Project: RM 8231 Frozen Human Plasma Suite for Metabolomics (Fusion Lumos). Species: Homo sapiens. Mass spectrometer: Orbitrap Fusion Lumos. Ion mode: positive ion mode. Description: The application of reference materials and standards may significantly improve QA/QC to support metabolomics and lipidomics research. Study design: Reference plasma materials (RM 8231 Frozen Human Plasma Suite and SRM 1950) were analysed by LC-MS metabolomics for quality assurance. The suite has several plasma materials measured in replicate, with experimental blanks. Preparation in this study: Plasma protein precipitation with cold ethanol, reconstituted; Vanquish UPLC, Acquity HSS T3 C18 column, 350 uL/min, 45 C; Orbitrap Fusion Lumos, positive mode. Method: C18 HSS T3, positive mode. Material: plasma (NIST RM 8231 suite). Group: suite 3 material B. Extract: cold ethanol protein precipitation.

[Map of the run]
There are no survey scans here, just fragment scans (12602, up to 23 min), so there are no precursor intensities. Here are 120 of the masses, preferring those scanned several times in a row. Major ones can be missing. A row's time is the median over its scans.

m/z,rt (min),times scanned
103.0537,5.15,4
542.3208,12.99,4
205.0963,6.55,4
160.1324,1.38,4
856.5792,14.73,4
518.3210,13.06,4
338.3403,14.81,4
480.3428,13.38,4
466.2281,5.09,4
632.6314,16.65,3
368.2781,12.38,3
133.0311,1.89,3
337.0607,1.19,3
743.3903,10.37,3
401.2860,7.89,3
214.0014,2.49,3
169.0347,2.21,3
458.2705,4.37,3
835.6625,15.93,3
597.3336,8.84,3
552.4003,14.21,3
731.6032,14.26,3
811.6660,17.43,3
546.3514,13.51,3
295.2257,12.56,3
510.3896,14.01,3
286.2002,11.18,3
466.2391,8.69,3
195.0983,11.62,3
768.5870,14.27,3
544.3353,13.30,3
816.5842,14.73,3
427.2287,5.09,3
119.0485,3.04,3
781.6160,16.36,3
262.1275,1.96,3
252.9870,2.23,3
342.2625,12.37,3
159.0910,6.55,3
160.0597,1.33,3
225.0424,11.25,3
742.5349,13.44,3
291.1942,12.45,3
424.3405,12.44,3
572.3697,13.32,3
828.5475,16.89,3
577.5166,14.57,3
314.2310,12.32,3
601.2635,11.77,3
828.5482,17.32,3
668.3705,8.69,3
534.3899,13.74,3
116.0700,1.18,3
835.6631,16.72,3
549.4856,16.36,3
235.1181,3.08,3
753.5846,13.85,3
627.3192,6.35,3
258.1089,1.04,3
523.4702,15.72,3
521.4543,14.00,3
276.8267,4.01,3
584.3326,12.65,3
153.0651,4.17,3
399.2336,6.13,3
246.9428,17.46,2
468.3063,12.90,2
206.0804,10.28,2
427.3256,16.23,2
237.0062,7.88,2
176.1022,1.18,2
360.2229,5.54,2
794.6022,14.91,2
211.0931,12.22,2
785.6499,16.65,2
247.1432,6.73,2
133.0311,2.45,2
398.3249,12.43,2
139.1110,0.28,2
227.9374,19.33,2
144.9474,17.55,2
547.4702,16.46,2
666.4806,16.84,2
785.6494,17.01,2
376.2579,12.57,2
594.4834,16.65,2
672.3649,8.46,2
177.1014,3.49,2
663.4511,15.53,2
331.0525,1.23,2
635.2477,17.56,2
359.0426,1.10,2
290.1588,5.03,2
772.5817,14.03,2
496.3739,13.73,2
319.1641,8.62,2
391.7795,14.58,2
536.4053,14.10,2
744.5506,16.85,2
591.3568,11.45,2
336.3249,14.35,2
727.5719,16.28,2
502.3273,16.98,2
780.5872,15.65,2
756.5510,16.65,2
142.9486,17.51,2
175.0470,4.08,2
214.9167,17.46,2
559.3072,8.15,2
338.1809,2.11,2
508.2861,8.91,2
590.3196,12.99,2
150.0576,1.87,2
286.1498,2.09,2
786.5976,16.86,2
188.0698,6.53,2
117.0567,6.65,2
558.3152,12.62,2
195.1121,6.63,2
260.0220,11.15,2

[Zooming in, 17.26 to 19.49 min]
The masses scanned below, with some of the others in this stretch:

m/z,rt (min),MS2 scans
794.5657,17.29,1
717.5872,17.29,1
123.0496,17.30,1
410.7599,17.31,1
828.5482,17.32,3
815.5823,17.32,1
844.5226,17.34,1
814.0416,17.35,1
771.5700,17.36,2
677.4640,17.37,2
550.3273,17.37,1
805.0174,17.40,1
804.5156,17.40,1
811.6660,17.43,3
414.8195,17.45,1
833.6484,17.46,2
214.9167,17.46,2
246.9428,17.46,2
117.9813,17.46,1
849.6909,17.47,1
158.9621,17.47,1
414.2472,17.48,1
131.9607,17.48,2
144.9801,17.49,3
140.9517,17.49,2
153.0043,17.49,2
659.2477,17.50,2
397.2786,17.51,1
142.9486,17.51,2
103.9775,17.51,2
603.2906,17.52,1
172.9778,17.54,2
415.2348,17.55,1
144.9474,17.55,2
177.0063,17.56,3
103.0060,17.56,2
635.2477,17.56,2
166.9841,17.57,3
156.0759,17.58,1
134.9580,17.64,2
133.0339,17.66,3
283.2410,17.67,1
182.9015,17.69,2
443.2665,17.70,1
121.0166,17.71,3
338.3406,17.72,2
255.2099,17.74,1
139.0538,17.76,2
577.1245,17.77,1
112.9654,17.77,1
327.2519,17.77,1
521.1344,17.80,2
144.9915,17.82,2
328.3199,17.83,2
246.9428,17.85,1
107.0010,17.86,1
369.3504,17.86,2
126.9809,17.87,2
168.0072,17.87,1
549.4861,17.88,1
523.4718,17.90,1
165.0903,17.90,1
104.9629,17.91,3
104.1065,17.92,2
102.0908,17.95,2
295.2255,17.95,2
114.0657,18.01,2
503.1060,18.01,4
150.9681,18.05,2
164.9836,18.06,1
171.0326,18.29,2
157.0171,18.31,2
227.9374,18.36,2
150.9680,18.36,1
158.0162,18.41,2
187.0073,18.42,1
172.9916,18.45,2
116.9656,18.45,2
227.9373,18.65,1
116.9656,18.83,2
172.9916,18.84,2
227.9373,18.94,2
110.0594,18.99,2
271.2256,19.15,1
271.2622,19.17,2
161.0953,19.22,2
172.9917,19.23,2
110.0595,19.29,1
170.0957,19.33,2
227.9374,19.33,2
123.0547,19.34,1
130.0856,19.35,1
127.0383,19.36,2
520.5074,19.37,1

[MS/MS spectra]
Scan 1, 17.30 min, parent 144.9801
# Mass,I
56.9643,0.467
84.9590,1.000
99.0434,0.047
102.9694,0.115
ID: Likely inorganic or metal-containing ion. This scan alone may not settle the call.

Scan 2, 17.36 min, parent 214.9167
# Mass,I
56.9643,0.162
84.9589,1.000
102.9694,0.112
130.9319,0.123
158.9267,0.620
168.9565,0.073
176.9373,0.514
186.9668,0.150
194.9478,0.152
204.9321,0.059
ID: Likely inorganic or metal-containing ion.

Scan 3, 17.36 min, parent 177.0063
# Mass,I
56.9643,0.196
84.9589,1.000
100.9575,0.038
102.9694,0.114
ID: Likely inorganic or metal-containing ion.

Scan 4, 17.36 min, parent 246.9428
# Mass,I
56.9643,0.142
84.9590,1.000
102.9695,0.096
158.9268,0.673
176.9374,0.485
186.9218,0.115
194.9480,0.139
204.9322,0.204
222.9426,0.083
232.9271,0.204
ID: Likely inorganic or metal-containing ion.

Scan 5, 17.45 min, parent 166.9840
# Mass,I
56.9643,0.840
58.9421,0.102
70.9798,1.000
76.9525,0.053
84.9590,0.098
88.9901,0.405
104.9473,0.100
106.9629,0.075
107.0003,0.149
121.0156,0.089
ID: Likely inorganic or metal-containing ion.

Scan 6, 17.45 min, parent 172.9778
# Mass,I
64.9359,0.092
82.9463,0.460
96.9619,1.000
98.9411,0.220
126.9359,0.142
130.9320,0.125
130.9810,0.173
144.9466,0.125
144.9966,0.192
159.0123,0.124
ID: Likely inorganic or metal-containing ion.

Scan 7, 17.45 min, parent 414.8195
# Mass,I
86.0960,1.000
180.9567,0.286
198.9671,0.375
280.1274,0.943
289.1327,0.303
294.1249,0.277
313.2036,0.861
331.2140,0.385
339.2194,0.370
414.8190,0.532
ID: Low-mass fragments fit 86.0960 C5H12N+.

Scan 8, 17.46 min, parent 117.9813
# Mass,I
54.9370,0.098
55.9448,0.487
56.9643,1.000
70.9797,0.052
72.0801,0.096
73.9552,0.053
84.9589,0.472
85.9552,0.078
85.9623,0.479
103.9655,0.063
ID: Likely inorganic or metal-containing ion.

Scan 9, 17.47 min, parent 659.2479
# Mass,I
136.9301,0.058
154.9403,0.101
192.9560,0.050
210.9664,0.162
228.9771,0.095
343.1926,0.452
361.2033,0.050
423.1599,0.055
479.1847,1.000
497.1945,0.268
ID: Neutral losses: C6H10O5 to 497.1945, C6H12O6 to 479.1847.

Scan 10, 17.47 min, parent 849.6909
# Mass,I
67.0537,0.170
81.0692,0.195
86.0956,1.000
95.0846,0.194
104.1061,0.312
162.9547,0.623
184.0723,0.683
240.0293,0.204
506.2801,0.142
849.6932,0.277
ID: Low-mass fragments fit 104.1061 C5H14NO+, 95.0846 C7H11+, 86.0956 C5H12N+, 81.0692 C6H9+, 67.0537 C5H7+. Possible markers: 104.1061 (choline).

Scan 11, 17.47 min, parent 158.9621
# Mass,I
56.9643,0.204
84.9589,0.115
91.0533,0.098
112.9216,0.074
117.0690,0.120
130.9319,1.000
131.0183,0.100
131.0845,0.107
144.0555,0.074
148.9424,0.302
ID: No annotation.

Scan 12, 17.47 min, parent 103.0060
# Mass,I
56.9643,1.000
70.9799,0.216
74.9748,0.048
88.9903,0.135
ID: Likely calcium adduct ion: CaC2H7O2+.

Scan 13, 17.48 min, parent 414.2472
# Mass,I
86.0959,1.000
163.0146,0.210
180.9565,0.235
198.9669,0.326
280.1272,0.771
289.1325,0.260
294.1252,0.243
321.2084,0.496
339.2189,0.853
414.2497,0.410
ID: Low-mass fragments fit 86.0959 C5H12N+.

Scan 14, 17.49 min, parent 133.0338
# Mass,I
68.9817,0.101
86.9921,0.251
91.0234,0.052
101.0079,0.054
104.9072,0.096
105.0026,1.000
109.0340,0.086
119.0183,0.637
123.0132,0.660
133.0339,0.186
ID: Likely magnesium adduct ion: MgC3H9O4+.

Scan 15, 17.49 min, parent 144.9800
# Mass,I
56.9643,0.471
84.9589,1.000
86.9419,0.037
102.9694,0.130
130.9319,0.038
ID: Likely inorganic or metal-containing ion.

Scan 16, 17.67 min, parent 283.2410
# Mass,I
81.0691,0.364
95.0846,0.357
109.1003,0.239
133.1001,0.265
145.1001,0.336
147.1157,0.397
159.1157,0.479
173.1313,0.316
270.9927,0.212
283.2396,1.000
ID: The ion is C21H31+.

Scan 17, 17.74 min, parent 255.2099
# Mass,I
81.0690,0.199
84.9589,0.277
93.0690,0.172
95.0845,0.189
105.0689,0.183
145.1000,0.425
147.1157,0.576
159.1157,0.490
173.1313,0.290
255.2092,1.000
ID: The ion is C19H27+. Class: Steroids and steroid derivatives.
Chance of each structure for C19H30O2 [M+H-2H2O]+:
  CC12C=CCC1C1C(O)CC3CC(O)CCC3(C)C1CC2: 0.10
  not listed: 0.90

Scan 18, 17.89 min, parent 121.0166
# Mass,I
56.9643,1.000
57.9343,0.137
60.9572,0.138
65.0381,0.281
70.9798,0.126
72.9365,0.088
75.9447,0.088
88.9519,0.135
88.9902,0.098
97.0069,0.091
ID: Likely calcium adduct ion: CaC2H9O3+.

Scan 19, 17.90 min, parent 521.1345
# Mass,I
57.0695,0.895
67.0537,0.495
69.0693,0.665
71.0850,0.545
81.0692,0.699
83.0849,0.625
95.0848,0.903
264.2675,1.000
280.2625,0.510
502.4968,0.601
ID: Low-mass fragments fit 95.0848 C7H11+, 83.0849 C6H11+, 81.0692 C6H9+, 69.0693 C5H9+, 57.0695 C4H9+.

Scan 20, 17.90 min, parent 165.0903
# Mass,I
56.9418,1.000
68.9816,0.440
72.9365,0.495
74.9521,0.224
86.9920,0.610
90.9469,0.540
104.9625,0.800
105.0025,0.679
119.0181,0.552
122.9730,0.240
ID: Ion formula probably C10H13O2+. Some main peaks are unassigned, so the spectrum may be mixed.

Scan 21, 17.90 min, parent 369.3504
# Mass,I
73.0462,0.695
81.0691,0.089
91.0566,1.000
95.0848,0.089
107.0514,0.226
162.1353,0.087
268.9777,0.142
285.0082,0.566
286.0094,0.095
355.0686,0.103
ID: Likely siloxane background ion.

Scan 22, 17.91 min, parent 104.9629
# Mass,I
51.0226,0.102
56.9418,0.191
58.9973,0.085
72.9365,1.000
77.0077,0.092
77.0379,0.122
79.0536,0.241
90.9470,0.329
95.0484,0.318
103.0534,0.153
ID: Neutral losses: CH4O to 72.9365.

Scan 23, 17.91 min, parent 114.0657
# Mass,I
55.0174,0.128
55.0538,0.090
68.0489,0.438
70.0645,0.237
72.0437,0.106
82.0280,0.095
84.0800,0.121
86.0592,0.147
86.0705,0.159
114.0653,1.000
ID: Neutral losses: CO to 86.0705. C4H8N3O+; most likely C4H7N3O as [M+H]+. No structure assigned.

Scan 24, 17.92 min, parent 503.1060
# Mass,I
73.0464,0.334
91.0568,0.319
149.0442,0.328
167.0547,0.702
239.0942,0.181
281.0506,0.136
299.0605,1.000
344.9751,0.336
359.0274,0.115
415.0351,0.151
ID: Low-mass fragments fit 167.0547 C6H7N4O2+, 149.0442 C6H5N4O+.

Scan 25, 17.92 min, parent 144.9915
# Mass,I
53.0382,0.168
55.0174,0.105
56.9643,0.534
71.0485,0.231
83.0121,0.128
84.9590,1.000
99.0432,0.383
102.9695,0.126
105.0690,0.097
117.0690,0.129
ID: Low-mass fragments fit 83.0121 C4H3O2+.

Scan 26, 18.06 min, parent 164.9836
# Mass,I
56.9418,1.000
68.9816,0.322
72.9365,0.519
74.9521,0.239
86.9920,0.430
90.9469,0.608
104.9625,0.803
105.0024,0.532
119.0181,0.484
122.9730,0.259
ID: Likely inorganic or metal-containing ion.

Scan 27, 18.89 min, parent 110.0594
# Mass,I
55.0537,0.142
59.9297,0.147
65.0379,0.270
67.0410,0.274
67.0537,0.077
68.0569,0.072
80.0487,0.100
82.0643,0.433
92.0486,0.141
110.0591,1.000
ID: Neutral losses: H2O to 92.0486, CO to 82.0643, CH2O to 80.0487, CH3NO to 65.0379. C6H8NO+; most likely C6H7NO as [M+H]+. No structure assigned.

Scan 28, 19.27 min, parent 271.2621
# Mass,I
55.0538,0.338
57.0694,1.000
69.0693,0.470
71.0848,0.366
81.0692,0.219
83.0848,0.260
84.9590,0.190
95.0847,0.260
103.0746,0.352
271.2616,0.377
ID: C17H35O2+; most likely C17H34O2 as [M+H]+. No structure assigned.
Chance of each structure for C17H34O2 [M+H]+:
  Methyl hexadecanoate, CCCCCCCCCCCCCCCC(=O)OC: 0.37
  not listed: 0.63

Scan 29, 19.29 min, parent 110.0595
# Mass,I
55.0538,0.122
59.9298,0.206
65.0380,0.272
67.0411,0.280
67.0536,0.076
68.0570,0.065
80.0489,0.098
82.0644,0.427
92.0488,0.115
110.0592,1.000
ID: The ion is C6H8NO+. Possibly formed in the source.

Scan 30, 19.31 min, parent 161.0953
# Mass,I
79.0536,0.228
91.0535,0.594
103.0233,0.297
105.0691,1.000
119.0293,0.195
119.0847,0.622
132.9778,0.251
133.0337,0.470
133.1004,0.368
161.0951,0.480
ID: The ion is C11H13O+.

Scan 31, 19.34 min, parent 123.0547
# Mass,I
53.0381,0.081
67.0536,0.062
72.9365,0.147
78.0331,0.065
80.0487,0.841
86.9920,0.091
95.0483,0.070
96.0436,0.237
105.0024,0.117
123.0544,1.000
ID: [M+H]+ of C6H6N2O. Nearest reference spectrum Nicotinamide, NC(=O)c1cccnc1; the fit is partial, so an isomer is as likely. The spectrum does not separate it from Isonicotinamide (NC(=O)c1ccncc1).

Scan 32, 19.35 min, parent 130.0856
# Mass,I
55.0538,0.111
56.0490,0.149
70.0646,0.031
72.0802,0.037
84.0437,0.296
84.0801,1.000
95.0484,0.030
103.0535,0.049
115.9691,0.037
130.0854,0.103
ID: The ion is C6H12NO2+.

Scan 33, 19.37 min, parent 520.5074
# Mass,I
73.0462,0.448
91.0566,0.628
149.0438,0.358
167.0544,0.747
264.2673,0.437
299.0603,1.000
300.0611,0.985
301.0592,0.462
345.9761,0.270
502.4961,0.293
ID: Cer 18:1;O2/16:0, C34H67NO3, [M+H-H2O]+; ceramide by its class-specific fragments. Double-bond positions are not determined.

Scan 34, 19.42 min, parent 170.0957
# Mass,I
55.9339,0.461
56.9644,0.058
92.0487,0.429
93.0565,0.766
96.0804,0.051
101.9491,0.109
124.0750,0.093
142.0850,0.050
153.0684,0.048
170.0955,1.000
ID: The ion is C12H12N+. Class: Benzene and substituted derivatives.

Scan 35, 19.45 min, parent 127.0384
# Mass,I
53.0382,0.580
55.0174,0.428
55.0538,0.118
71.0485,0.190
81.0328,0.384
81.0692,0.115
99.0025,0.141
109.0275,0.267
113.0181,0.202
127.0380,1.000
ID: The ion is C6H7O3+.

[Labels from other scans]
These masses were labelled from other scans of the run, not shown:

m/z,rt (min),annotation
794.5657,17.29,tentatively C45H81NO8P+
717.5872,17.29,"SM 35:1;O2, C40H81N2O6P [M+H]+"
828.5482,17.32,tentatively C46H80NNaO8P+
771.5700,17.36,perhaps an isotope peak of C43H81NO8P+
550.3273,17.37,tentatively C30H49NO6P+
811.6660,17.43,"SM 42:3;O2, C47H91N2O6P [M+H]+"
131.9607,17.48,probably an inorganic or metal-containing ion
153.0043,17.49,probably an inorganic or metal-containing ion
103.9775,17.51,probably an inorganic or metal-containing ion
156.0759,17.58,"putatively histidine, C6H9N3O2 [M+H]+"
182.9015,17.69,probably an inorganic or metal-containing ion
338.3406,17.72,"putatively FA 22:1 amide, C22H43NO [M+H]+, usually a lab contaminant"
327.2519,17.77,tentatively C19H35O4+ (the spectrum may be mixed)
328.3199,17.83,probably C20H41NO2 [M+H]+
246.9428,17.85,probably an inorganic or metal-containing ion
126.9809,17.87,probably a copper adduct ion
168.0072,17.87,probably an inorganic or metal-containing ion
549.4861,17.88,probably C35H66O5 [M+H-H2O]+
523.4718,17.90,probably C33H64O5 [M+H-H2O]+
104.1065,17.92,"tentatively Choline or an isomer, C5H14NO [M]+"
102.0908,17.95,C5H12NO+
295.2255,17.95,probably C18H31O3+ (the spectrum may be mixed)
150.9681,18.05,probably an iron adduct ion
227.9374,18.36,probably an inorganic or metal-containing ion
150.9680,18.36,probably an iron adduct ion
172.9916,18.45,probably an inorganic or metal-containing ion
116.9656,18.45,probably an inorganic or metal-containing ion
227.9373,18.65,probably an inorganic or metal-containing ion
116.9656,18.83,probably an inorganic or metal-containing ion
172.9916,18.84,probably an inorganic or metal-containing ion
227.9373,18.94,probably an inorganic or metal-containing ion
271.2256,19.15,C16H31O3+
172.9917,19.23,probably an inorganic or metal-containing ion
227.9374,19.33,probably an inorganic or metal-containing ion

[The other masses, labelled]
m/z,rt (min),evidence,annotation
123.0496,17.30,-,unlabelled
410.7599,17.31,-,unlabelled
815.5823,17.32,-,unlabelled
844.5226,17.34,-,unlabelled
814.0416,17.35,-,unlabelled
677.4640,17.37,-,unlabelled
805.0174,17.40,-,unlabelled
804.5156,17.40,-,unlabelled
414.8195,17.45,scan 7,unlabelled
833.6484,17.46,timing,probably [M+Na]+ of the molecule that gives 811.6660 (SM 42:3;O2)
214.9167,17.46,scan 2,probably an inorganic or metal-containing ion
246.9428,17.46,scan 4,probably an inorganic or metal-containing ion
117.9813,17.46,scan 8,probably an inorganic or metal-containing ion
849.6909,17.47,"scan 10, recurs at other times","unlabelled (perhaps background, or a peak's tail)"
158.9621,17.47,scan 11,unlabelled
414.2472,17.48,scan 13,unlabelled
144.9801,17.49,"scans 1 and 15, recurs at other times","probably an inorganic or metal-containing ion (perhaps background, or a peak's tail)"
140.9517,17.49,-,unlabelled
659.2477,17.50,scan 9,unlabelled
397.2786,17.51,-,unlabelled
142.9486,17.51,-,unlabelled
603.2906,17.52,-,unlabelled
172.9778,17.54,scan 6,probably an inorganic or metal-containing ion
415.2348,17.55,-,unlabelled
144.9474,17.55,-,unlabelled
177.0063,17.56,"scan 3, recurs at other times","probably an inorganic or metal-containing ion (perhaps background, or a peak's tail)"
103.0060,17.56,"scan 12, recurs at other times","probably a calcium adduct ion (perhaps background, or a peak's tail)"
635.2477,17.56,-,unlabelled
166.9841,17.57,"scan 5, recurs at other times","probably an inorganic or metal-containing ion (perhaps background, or a peak's tail)"
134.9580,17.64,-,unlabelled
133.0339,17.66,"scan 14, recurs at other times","probably a magnesium adduct ion (perhaps background, or a peak's tail)"
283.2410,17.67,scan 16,C21H31+
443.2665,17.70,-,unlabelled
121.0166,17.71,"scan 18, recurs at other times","probably a calcium adduct ion (perhaps background, or a peak's tail)"
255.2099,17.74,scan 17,C19H27+
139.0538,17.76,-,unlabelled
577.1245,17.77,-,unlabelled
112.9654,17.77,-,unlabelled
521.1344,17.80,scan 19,unlabelled
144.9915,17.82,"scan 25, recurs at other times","unlabelled (perhaps background, or a peak's tail)"
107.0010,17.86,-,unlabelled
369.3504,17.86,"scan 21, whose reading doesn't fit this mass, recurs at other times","unlabelled (perhaps background, or a peak's tail)"
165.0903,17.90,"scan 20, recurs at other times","tentatively C10H13O2+ (the spectrum may be mixed) (perhaps background, or a peak's tail)"
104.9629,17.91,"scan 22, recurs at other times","unlabelled (perhaps background, or a peak's tail)"
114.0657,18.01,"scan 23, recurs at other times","probably C4H7N3O [M+H]+ (perhaps background, or a peak's tail)"
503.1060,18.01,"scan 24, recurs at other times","unlabelled (perhaps background, or a peak's tail)"
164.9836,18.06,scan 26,probably an inorganic or metal-containing ion
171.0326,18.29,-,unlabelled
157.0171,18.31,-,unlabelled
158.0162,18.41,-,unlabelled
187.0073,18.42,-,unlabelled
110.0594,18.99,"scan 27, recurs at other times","probably C6H7NO [M+H]+ (perhaps background, or a peak's tail)"
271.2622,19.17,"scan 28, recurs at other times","probably C17H34O2 [M+H]+ (perhaps background, or a peak's tail)"
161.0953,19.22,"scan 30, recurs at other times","C11H13O+ (perhaps background, or a peak's tail)"
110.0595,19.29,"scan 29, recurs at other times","C6H8NO+ (perhaps background, or a peak's tail)"
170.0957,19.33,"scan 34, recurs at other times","C12H12N+ (perhaps background, or a peak's tail)"
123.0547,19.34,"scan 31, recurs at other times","tentatively Nicotinamide or an isomer, C6H6N2O [M+H]+ (perhaps background, or a peak's tail)"
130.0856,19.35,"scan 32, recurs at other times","C6H12NO2+ (perhaps background, or a peak's tail)"
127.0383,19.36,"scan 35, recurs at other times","C6H7O3+ (perhaps background, or a peak's tail)"
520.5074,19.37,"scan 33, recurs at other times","Cer 18:1;O2/16:0, C34H67NO3 [M+H-H2O]+ (perhaps background, or a peak's tail)"

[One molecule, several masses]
- At 17.43 min, 2 masses probably come from one molecule, SM 42:3;O2 (C47H91N2O6P): 811.6660 [M+H]+ and 833.6484 [M+Na]+.